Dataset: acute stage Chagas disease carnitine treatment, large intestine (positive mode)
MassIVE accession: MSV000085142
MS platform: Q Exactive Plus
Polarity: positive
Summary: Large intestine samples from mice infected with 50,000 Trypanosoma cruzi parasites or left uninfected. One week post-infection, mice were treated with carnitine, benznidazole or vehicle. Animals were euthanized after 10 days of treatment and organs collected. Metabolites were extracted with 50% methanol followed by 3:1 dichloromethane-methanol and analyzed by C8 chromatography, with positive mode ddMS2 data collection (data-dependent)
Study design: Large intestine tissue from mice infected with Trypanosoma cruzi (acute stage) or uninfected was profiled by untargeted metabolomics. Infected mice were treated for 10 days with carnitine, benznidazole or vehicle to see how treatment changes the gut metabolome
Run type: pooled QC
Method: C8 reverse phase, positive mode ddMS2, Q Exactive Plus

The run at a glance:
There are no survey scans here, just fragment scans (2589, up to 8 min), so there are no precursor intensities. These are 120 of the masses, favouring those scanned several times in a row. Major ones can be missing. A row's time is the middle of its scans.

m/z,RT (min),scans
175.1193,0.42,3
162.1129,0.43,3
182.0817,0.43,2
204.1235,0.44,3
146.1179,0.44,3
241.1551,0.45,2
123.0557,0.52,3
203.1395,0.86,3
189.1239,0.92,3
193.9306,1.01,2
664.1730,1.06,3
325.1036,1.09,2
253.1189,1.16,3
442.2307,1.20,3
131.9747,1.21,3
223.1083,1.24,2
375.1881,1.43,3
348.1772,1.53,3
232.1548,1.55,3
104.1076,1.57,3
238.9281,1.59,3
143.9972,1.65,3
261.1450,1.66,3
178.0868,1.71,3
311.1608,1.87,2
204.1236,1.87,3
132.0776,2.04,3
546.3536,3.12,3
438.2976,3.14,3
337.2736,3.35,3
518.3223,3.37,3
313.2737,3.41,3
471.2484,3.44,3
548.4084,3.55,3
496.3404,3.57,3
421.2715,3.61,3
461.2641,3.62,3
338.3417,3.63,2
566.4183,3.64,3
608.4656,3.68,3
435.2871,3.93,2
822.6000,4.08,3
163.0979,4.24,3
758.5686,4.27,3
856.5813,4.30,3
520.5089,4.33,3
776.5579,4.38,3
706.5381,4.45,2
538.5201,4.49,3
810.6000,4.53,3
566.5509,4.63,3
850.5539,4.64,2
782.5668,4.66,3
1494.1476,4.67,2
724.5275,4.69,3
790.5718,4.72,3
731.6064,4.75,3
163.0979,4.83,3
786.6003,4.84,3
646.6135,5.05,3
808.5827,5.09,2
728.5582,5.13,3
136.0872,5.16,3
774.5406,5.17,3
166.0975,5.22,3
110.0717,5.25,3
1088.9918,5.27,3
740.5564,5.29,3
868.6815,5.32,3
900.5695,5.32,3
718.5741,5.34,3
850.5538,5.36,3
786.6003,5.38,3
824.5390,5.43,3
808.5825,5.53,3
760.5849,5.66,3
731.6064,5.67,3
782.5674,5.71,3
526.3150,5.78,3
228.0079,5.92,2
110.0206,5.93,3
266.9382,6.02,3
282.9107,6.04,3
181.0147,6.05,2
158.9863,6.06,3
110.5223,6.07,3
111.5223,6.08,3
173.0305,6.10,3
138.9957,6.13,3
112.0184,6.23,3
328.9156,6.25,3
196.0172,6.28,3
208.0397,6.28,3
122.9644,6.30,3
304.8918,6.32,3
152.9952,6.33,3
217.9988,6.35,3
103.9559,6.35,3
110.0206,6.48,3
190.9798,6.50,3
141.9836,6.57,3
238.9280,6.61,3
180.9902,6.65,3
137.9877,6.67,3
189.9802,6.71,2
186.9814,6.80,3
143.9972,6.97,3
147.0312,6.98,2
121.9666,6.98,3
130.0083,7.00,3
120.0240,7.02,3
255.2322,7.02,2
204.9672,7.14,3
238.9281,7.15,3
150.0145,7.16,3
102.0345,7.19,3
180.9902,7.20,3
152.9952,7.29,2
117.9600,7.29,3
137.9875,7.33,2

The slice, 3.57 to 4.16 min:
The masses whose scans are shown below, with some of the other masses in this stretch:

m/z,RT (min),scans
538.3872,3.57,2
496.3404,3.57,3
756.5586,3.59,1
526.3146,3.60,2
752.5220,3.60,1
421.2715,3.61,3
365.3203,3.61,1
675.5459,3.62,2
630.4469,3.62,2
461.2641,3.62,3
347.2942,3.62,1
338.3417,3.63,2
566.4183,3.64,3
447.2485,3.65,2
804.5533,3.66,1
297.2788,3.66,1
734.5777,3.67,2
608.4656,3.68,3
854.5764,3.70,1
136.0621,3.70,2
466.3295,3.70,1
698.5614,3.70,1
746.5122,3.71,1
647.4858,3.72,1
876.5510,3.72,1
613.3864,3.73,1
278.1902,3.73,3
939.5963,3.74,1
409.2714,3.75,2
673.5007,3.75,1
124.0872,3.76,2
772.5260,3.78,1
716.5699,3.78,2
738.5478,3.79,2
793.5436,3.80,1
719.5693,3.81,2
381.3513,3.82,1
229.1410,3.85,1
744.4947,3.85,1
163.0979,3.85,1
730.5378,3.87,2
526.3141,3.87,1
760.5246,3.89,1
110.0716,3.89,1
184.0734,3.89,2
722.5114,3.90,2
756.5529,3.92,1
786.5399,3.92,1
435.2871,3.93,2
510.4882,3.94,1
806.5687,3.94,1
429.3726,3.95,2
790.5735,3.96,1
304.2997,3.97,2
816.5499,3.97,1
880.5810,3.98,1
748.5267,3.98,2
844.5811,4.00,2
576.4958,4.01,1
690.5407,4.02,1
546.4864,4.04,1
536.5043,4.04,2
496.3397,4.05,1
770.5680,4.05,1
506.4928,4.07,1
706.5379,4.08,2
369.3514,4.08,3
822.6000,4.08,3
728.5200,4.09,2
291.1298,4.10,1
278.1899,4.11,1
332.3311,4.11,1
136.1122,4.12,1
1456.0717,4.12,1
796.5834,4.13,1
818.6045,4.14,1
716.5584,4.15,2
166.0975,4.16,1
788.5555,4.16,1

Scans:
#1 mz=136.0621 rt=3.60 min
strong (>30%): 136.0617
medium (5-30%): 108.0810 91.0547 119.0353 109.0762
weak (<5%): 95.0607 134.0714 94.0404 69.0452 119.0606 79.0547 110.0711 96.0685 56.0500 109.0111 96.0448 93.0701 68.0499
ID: Best ion formula, uncertain: C5H6N5+.

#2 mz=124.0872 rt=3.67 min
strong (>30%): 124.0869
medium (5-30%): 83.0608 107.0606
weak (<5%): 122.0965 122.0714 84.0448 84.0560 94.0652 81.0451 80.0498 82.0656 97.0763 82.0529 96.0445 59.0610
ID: The ion is C6H10N3+. Estimated probability 1.00. Class: Diazines.
Fragment ions:
- 59.0610 C2H7N2+
- 80.0498 C5H6N+
- 81.0451 C4H5N2+
- 82.0656 C5H8N+
- 83.0608 C4H7N2+
- 84.0560 C3H6N3+
- 97.0763 C5H9N2+
- 107.0606 C6H7N2+
- 124.0869 precursor

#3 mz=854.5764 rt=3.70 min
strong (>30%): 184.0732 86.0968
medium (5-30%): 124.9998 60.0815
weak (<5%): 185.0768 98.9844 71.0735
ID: Small ions: 86.0968 C5H12N+, 60.0815 C3H10N+.

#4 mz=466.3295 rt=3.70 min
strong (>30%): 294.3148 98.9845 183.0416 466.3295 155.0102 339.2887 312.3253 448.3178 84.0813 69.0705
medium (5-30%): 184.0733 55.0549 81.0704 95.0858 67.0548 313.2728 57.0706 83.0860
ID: Probably LPE O-18:1, C23H48NO6P, as [M+H]+. Estimated probability 0.87.
Fragment ions:
- 55.0549 C4H7+
- 57.0706 C4H9+
- 67.0548 C5H7+
- 69.0705 C5H9+
- 81.0704 C6H9+
- 83.0860 C6H11+
- 84.0813 C5H10N+
- 95.0858 C7H11+
- 98.9845 H4O4P+
- 155.0102 C3H8O5P+
- 183.0416 C5H12O5P+
- 184.0733 C5H15NO4P+
- 294.3148 C20H40N+
- 312.3253 C20H42NO+
- 313.2728 C19H37O3+
- 339.2887 C21H39O3+
- 448.3178 C23H47NO5P+
- 466.3295 precursor

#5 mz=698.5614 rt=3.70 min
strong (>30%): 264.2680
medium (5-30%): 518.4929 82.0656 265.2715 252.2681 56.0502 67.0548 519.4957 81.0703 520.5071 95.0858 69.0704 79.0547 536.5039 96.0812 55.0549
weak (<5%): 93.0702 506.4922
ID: Probably HexCer 34:2;O2, C40H75NO8, as [M+H]+. Estimated probability 0.74.
Fragment ions:
- 55.0549 C4H7+
- 56.0502 C3H6N+
- 67.0548 C5H7+
- 69.0704 C5H9+
- 79.0547 C6H7+
- 81.0703 C6H9+
- 82.0656 C5H8N+
- 93.0702 C7H9+
- 95.0858 C7H11+
- 96.0812 C6H10N+
- 252.2681 C17H34N+
- 264.2680 C18H34N+
- 506.4922 C33H64NO2+
- 518.4929 C34H64NO2+
- 536.5039 C34H66NO3+

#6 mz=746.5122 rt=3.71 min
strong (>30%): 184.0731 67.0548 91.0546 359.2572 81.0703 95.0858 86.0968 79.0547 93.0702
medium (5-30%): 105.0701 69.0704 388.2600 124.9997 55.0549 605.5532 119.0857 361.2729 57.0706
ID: Best ion formula, uncertain: C41H74NNaO7P+. Another ion of the same compound would help confirm this. Estimated probability 0.84.
Fragment ions:
- 55.0549 C4H7+
- 57.0706 C4H9+
- 67.0548 C5H7+
- 69.0704 C5H9+
- 79.0547 C6H7+
- 81.0703 C6H9+
- 86.0968 C5H12N+
- 91.0546 C7H7+
- 93.0702 C7H9+
- 95.0858 C7H11+
- 105.0701 C8H9+
- 119.0857 C9H11+
- 605.5532 C39H73O4+

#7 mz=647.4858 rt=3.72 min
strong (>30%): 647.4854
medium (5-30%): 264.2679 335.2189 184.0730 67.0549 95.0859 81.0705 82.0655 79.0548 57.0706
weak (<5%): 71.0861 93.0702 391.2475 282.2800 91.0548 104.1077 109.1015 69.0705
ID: Small ions: 109.1015 C8H13+, 104.1077 C5H14NO+, 95.0859 C7H11+, 93.0702 C7H9+, 91.0548 C7H7+, 82.0655 C5H8N+, 81.0705 C6H9+, 79.0548 C6H7+, 71.0861 C5H11+, 69.0705 C5H9+, 67.0549 C5H7+, 57.0706 C4H9+.

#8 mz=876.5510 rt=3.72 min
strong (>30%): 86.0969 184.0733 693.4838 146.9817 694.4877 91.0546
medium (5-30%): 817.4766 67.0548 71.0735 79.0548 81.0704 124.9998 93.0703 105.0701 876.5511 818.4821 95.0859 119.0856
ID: Probably PC 42:10, C50H80NO8P, as [M+Na]+. Estimated probability 0.81.
Fragment ions:
- 67.0548 C5H7+
- 79.0548 C6H7+
- 81.0704 C6H9+
- 86.0969 C5H12N+
- 91.0546 C7H7+
- 93.0703 C7H9+
- 95.0859 C7H11+
- 105.0701 C8H9+
- 119.0856 C9H11+
- 146.9817 C2H5NaO4P+
- 817.4766 C47H71NaO8P+
- 876.5511 precursor

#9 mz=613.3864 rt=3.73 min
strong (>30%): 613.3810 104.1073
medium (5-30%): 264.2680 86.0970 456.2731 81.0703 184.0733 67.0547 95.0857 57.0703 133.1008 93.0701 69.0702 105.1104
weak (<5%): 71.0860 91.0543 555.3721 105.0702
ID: Small ions: 133.1008 C10H13+, 105.0702 C8H9+, 104.1073 C5H14NO+, 95.0857 C7H11+, 93.0701 C7H9+, 91.0543 C7H7+, 86.0970 C5H12N+, 81.0703 C6H9+, 71.0860 C5H11+, 69.0702 C5H9+, 67.0547 C5H7+, 57.0703 C4H9+.

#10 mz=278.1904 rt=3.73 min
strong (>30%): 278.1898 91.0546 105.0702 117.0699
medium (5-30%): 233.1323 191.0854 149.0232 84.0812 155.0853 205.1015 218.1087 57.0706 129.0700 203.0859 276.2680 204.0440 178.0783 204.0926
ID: The ion is C20H24N+. Estimated probability 1.00. Class: Dibenzocycloheptenes.
Fragment ions:
- 57.0706 C4H9+
- 84.0812 C5H10N+
- 91.0546 C7H7+
- 105.0702 C8H9+
- 117.0699 C9H9+
- 129.0700 C10H9+
- 155.0853 C12H11+
- 178.0783 C14H10+•
- 191.0854 C15H11+
- 205.1015 C16H13+
- 218.1087 C17H14+•
- 233.1323 C18H17+
- 278.1898 precursor

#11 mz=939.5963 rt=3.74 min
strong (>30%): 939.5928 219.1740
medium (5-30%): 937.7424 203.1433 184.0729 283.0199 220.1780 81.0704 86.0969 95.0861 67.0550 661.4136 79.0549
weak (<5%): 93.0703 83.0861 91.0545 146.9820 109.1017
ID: Small ions: 95.0861 C7H11+, 86.0969 C5H12N+, 81.0704 C6H9+, 79.0549 C6H7+, 67.0550 C5H7+.

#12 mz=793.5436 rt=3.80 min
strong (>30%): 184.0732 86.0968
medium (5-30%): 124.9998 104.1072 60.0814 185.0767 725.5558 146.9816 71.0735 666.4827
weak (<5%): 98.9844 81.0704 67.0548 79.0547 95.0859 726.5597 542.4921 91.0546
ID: Small ions: 104.1072 C5H14NO+, 86.0968 C5H12N+, 60.0814 C3H10N+.

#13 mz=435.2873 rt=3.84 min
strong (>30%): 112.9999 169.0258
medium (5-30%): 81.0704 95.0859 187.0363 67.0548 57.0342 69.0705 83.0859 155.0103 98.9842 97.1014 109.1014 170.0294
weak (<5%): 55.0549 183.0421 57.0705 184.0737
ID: C22H44O6P+; most likely C22H43O6P as [M+H]+. No structure assigned. Estimated probability 0.97.
Fragment ions:
- 55.0549 C4H7+
- 57.0342 C3H5O+
- 67.0548 C5H7+
- 69.0705 C5H9+
- 81.0704 C6H9+
- 83.0859 C6H11+
- 95.0859 C7H11+
- 97.1014 C7H13+
- 98.9842 H4O4P+
- 109.1014 C8H13+
- 112.9999 CH6O4P+
- 155.0103 C3H8O5P+
- 169.0258 C4H10O5P+
- 183.0421 C5H12O5P+
- 187.0363 C4H12O6P+
Ranked candidates for C22H43O6P [M+H]+:
- CCCCCCCCC=CCCCCCCC=COCC(O)COP(=O)(O)OC (in silico): 0.15
- something else: 0.85

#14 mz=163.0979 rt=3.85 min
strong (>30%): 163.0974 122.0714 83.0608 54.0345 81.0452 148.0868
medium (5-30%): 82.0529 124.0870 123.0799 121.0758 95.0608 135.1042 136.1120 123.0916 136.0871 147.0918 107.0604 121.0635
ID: The ion is C8H11N4+. Estimated probability 0.99.
Fragment ions:
- 54.0345 C3H4N+
- 81.0452 C4H5N2+
- 83.0608 C4H7N2+
- 95.0608 C5H7N2+
- 107.0604 C6H7N2+
- 121.0635 C6H7N3+•
- 121.0758 C7H9N2+
- 122.0714 C6H8N3+
- 123.0799 C6H9N3+•
- 123.0916 C7H11N2+
- 124.0870 C6H10N3+
- 136.0871 C7H10N3+
- 163.0974 precursor

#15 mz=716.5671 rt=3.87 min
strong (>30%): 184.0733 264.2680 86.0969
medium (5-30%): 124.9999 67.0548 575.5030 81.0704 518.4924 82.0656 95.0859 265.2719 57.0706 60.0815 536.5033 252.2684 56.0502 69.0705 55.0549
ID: Small ions: 95.0859 C7H11+, 86.0969 C5H12N+, 82.0656 C5H8N+, 81.0704 C6H9+, 69.0705 C5H9+, 67.0548 C5H7+, 60.0815 C3H10N+, 57.0706 C4H9+, 56.0502 C3H6N+, 55.0549 C4H7+.

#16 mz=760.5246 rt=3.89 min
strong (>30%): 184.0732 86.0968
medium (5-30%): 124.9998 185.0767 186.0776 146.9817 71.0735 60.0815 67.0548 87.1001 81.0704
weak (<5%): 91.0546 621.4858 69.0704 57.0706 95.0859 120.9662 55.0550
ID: Best ion formula, uncertain: C42H76NNaO7P+. Another ion of the same compound would help confirm this. Estimated probability 0.70.
Fragment ions:
- 57.0706 C4H9+
- 60.0815 C3H10N+
- 67.0548 C5H7+
- 69.0704 C5H9+
- 81.0704 C6H9+
- 86.0968 C5H12N+
- 91.0546 C7H7+
- 95.0859 C7H11+
- 146.9817 C2H5NaO4P+

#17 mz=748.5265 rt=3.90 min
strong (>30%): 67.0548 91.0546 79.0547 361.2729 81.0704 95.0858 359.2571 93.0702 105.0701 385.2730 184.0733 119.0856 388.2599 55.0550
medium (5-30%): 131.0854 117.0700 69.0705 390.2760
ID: Best ion formula, uncertain: C43H75NO7P+. Estimated probability 0.80. Class: Glycerophospholipids.
Fragment ions:
- 55.0550 C4H7+
- 67.0548 C5H7+
- 69.0705 C5H9+
- 79.0547 C6H7+
- 81.0704 C6H9+
- 91.0546 C7H7+
- 93.0702 C7H9+
- 95.0858 C7H11+
- 105.0701 C8H9+
- 117.0700 C9H9+
- 119.0856 C9H11+
- 131.0854 C10H11+
- 184.0733 C5H15NO4P+
- 359.2571 C23H35O3+
- 361.2729 C23H37O3+
- 388.2599 C20H39NO4P+
- 390.2760 C20H41NO4P+

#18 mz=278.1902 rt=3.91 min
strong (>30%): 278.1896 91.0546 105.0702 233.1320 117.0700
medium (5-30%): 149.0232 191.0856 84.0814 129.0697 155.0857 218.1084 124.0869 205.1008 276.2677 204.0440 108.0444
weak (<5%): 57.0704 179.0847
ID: The ion is C20H24N+. Estimated probability 1.00. Class: Dibenzocycloheptenes.
Fragment ions:
- 57.0704 C4H9+
- 84.0814 C5H10N+
- 91.0546 C7H7+
- 105.0702 C8H9+
- 117.0700 C9H9+
- 129.0697 C10H9+
- 155.0857 C12H11+
- 191.0856 C15H11+
- 205.1008 C16H13+
- 218.1084 C17H14+•
- 233.1320 C18H17+
- 278.1896 precursor

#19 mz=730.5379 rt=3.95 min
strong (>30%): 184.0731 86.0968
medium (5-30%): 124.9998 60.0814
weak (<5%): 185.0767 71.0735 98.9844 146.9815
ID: The ion is C40H77NO8P+. Estimated probability 1.00. Class: Glycerophospholipids.
Fragment ions:
- 60.0814 C3H10N+
- 86.0968 C5H12N+
- 124.9998 C2H6O4P+
- 184.0731 C5H15NO4P+

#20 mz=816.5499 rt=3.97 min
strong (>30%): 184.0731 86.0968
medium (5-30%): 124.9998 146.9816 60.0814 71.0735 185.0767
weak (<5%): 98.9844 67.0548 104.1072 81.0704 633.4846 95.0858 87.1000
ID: Small ions: 86.0968 C5H12N+, 60.0814 C3H10N+.

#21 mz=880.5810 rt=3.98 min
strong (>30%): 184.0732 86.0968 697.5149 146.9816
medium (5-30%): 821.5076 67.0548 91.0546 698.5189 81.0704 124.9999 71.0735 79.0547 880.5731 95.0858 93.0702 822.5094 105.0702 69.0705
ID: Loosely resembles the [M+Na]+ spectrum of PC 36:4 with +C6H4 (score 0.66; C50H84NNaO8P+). Precursor loses C3H9N to 821.5076. Small ions: 105.0702 C8H9+, 95.0858 C7H11+, 93.0702 C7H9+, 91.0546 C7H7+, 86.0968 C5H12N+, 81.0704 C6H9+, 79.0547 C6H7+, 69.0705 C5H9+, 67.0548 C5H7+.

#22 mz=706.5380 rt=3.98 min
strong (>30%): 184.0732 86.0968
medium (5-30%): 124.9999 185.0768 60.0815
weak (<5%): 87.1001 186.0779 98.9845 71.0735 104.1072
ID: Level 3: PC 30:0 | C38H76NO8P | [M+H]+.
Fragment ions:
- 60.0815 C3H10N+
- 86.0968 C5H12N+
- 124.9999 C2H6O4P+
- 184.0732 C5H15NO4P+

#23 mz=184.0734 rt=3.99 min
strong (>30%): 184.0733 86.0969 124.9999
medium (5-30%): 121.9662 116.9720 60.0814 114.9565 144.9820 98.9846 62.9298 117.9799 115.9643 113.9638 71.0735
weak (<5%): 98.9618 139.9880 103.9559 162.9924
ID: The ion is C5H15NO4P+. May be an in-source fragment. Estimated probability 1.00.
Fragment ions:
- 60.0814 C3H10N+
- 86.0969 C5H12N+
- 98.9846 H4O4P+
- 124.9999 C2H6O4P+
- 184.0733 precursor

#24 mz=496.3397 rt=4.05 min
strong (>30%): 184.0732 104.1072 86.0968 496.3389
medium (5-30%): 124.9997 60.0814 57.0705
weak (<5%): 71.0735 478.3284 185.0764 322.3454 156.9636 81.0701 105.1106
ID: Fragments are those of a lysophosphatidylcholine. Mass fits LPC 16:0, C24H50NO7P, as [M+H]+. Branching and the place of the chain on the backbone are not determined.
Fragment ions:
- 57.0705 C4H9+
- 60.0814 C3H10N+
- 86.0968 C5H12N+
- 104.1072 C5H14NO+
- 124.9997 C2H6O4P+
- 184.0732 C5H15NO4P+
- 478.3284 C24H49NO6P+
- 496.3389 precursor

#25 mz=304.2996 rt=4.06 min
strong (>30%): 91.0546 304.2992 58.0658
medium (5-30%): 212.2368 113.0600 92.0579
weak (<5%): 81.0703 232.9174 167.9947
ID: [M]+ of C21H38N: Benzododecinium, CCCCCCCCCCCC[N+](C)(C)Cc1ccccc1, or an isomer much like it. Estimated probability 0.96. Class: Benzene and substituted derivatives.
Fragment ions:
- 58.0658 C3H8N+
- 91.0546 C7H7+
- 212.2368 C14H30N+
- 304.2992 precursor

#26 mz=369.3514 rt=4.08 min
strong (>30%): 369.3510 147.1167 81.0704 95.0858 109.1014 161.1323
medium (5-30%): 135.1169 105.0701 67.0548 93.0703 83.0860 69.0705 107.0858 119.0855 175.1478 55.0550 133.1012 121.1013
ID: The ion is C27H45+. Estimated probability 1.00. Class: Steroids and steroid derivatives.
Fragment ions:
- 55.0550 C4H7+
- 67.0548 C5H7+
- 69.0705 C5H9+
- 81.0704 C6H9+
- 83.0860 C6H11+
- 93.0703 C7H9+
- 95.0858 C7H11+
- 105.0701 C8H9+
- 107.0858 C8H11+
- 109.1014 C8H13+
- 119.0855 C9H11+
- 121.1013 C9H13+
- 133.1012 C10H13+
- 135.1169 C10H15+
- 147.1167 C11H15+
- 161.1323 C12H17+
- 175.1478 C13H19+
- 369.3510 precursor

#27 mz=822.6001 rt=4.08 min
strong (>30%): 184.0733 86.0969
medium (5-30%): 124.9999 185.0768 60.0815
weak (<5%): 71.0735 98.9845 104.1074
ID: The ion is C47H85NO8P+. Estimated probability 0.99. Class: Glycerophospholipids.
Fragment ions:
- 60.0815 C3H10N+
- 86.0969 C5H12N+
- 124.9999 C2H6O4P+
- 184.0733 C5H15NO4P+

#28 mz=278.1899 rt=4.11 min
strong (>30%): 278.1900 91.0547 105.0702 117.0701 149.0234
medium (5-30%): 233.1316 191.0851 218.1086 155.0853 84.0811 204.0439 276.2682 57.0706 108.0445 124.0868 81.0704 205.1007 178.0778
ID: The ion is C20H24N+. Estimated probability 1.00. Class: Dibenzocycloheptenes.
Fragment ions:
- 57.0706 C4H9+
- 81.0704 C6H9+
- 84.0811 C5H10N+
- 91.0547 C7H7+
- 105.0702 C8H9+
- 117.0701 C9H9+
- 155.0853 C12H11+
- 191.0851 C15H11+
- 205.1007 C16H13+
- 218.1086 C17H14+•
- 278.1900 precursor

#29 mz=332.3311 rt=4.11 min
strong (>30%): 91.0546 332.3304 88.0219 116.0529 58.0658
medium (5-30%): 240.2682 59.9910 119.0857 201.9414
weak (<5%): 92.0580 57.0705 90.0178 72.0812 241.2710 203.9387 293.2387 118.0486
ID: Likely Benzyl-dimethyl-tetradecylammonium, CCCCCCCCCCCCCC[N+](C)(C)Cc1ccccc1 or a close isomer (C23H42N, [M]+). Estimated probability 0.79. Class: Benzene and substituted derivatives.
Fragment ions:
- 58.0658 C3H8N+
- 91.0546 C7H7+
- 119.0857 C9H11+
- 240.2682 C16H34N+
- 332.3304 precursor

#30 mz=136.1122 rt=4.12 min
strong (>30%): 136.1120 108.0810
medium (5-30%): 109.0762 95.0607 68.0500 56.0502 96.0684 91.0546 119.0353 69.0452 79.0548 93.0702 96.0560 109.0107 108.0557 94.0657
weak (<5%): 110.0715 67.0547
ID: Best ion formula, uncertain: C9H14N+.

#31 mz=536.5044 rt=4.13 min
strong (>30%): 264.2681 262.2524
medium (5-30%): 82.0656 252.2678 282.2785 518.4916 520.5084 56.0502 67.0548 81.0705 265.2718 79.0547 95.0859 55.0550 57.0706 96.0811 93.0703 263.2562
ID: [M+H]+ of Cer 34:2;O2, C34H65NO3 (rule-based lipid annotation).
Fragment ions:
- 55.0550 C4H7+
- 56.0502 C3H6N+
- 57.0706 C4H9+
- 67.0548 C5H7+
- 79.0547 C6H7+
- 81.0705 C6H9+
- 82.0656 C5H8N+
- 93.0703 C7H9+
- 95.0859 C7H11+
- 96.0811 C6H10N+
- 252.2678 C17H34N+
- 262.2524 C18H32N+
- 264.2681 C18H34N+
- 282.2785 C18H36NO+
- 518.4916 C34H64NO2+

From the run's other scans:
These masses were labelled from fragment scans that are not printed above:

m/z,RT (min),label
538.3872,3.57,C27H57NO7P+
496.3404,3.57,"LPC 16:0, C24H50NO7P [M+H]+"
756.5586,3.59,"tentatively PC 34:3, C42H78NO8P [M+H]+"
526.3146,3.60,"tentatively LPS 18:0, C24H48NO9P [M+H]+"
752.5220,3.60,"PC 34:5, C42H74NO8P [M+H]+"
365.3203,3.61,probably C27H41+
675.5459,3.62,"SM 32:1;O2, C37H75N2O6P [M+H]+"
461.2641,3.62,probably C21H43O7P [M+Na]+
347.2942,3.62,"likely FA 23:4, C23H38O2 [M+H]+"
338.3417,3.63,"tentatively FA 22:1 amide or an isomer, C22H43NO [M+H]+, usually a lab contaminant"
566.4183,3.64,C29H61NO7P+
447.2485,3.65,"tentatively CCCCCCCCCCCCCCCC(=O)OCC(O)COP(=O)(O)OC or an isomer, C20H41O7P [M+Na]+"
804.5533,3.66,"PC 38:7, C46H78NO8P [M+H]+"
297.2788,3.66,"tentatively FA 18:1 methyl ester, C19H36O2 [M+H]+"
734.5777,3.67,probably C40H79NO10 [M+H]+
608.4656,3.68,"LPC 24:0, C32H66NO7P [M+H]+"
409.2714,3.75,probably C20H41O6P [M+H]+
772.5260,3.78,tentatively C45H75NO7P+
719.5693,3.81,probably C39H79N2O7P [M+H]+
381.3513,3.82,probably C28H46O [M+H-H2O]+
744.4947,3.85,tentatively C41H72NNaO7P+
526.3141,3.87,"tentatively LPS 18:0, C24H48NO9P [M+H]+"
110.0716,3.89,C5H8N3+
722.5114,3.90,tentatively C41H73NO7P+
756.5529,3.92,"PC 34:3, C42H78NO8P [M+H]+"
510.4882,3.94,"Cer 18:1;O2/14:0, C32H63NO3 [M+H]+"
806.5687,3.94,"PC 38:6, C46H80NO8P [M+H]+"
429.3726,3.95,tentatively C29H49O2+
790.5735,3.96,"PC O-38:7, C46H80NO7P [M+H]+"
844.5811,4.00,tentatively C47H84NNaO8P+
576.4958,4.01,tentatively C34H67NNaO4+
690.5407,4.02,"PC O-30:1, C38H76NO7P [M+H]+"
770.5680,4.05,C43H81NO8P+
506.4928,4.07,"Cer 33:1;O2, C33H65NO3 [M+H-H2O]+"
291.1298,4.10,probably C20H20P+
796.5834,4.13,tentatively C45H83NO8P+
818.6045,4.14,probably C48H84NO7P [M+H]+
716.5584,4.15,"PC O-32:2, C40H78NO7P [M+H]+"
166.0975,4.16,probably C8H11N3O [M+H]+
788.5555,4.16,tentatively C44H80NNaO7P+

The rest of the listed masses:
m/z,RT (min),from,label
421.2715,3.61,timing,probably [M+H-H2O]+ of the molecule that gives 461.2641 (C21H43O7P)
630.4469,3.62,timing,probably [M+Na]+ of the molecule that gives 608.4656 (LPC 24:0)
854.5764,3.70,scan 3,no label
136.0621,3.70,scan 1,tentatively C5H6N5+
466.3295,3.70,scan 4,"likely LPE O-18:1, C23H48NO6P [M+H]+"
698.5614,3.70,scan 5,"likely HexCer 34:2;O2, C40H75NO8 [M+H]+"
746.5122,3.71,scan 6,tentatively C41H74NNaO7P+
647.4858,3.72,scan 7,no label
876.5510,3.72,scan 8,"likely PC 42:10, C50H80NO8P [M+Na]+"
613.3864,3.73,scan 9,no label
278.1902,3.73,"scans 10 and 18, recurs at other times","C20H24N+ (perhaps background, or a peak's tail)"
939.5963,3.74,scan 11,no label
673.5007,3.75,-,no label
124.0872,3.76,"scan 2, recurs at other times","C6H10N3+ (perhaps background, or a peak's tail)"
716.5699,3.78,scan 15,no label
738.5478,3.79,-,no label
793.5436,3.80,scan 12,no label
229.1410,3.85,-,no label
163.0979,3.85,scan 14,C8H11N4+
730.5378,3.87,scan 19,C40H77NO8P+
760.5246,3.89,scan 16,tentatively C42H76NNaO7P+
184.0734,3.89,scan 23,C5H15NO4P+
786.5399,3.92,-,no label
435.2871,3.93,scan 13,probably C22H43O6P [M+H]+
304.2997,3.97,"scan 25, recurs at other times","Benzododecinium or an isomer, C21H38N [M]+, usually a lab contaminant (perhaps background, or a peak's tail)"
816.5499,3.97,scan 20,no label
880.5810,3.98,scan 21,no label
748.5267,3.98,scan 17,tentatively C43H75NO7P+
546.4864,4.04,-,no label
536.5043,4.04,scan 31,"Cer 34:2;O2, C34H65NO3 [M+H]+"
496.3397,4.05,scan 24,"LPC 16:0, C24H50NO7P [M+H]+"
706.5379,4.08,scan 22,"PC 30:0, C38H76NO8P [M+H]+"
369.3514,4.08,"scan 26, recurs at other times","C27H45+ (perhaps background, or a peak's tail)"
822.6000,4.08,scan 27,C47H85NO8P+
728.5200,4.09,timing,probably [M+Na]+ of the molecule that gives 706.5379 (PC 30:0)
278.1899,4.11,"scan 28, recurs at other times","C20H24N+ (perhaps background, or a peak's tail)"
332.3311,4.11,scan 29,"likely Benzyl-dimethyl-tetradecylammonium or an isomer, C23H42N [M]+, usually a lab contaminant"
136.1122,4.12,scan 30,tentatively C9H14N+
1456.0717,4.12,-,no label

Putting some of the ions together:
- At 3.62 min, 2 masses probably come from one molecule, C21H43O7P: 461.2641 [M+Na]+ and 421.2715 [M+H-H2O]+.
- At 3.68 min, 2 masses probably come from one molecule, LPC 24:0 (C32H66NO7P): 608.4656 [M+H]+ and 630.4469 [M+Na]+.
- At 4.08 min, 2 masses probably come from one molecule, PC 30:0 (C38H76NO8P): 706.5379 [M+H]+ and 728.5200 [M+Na]+.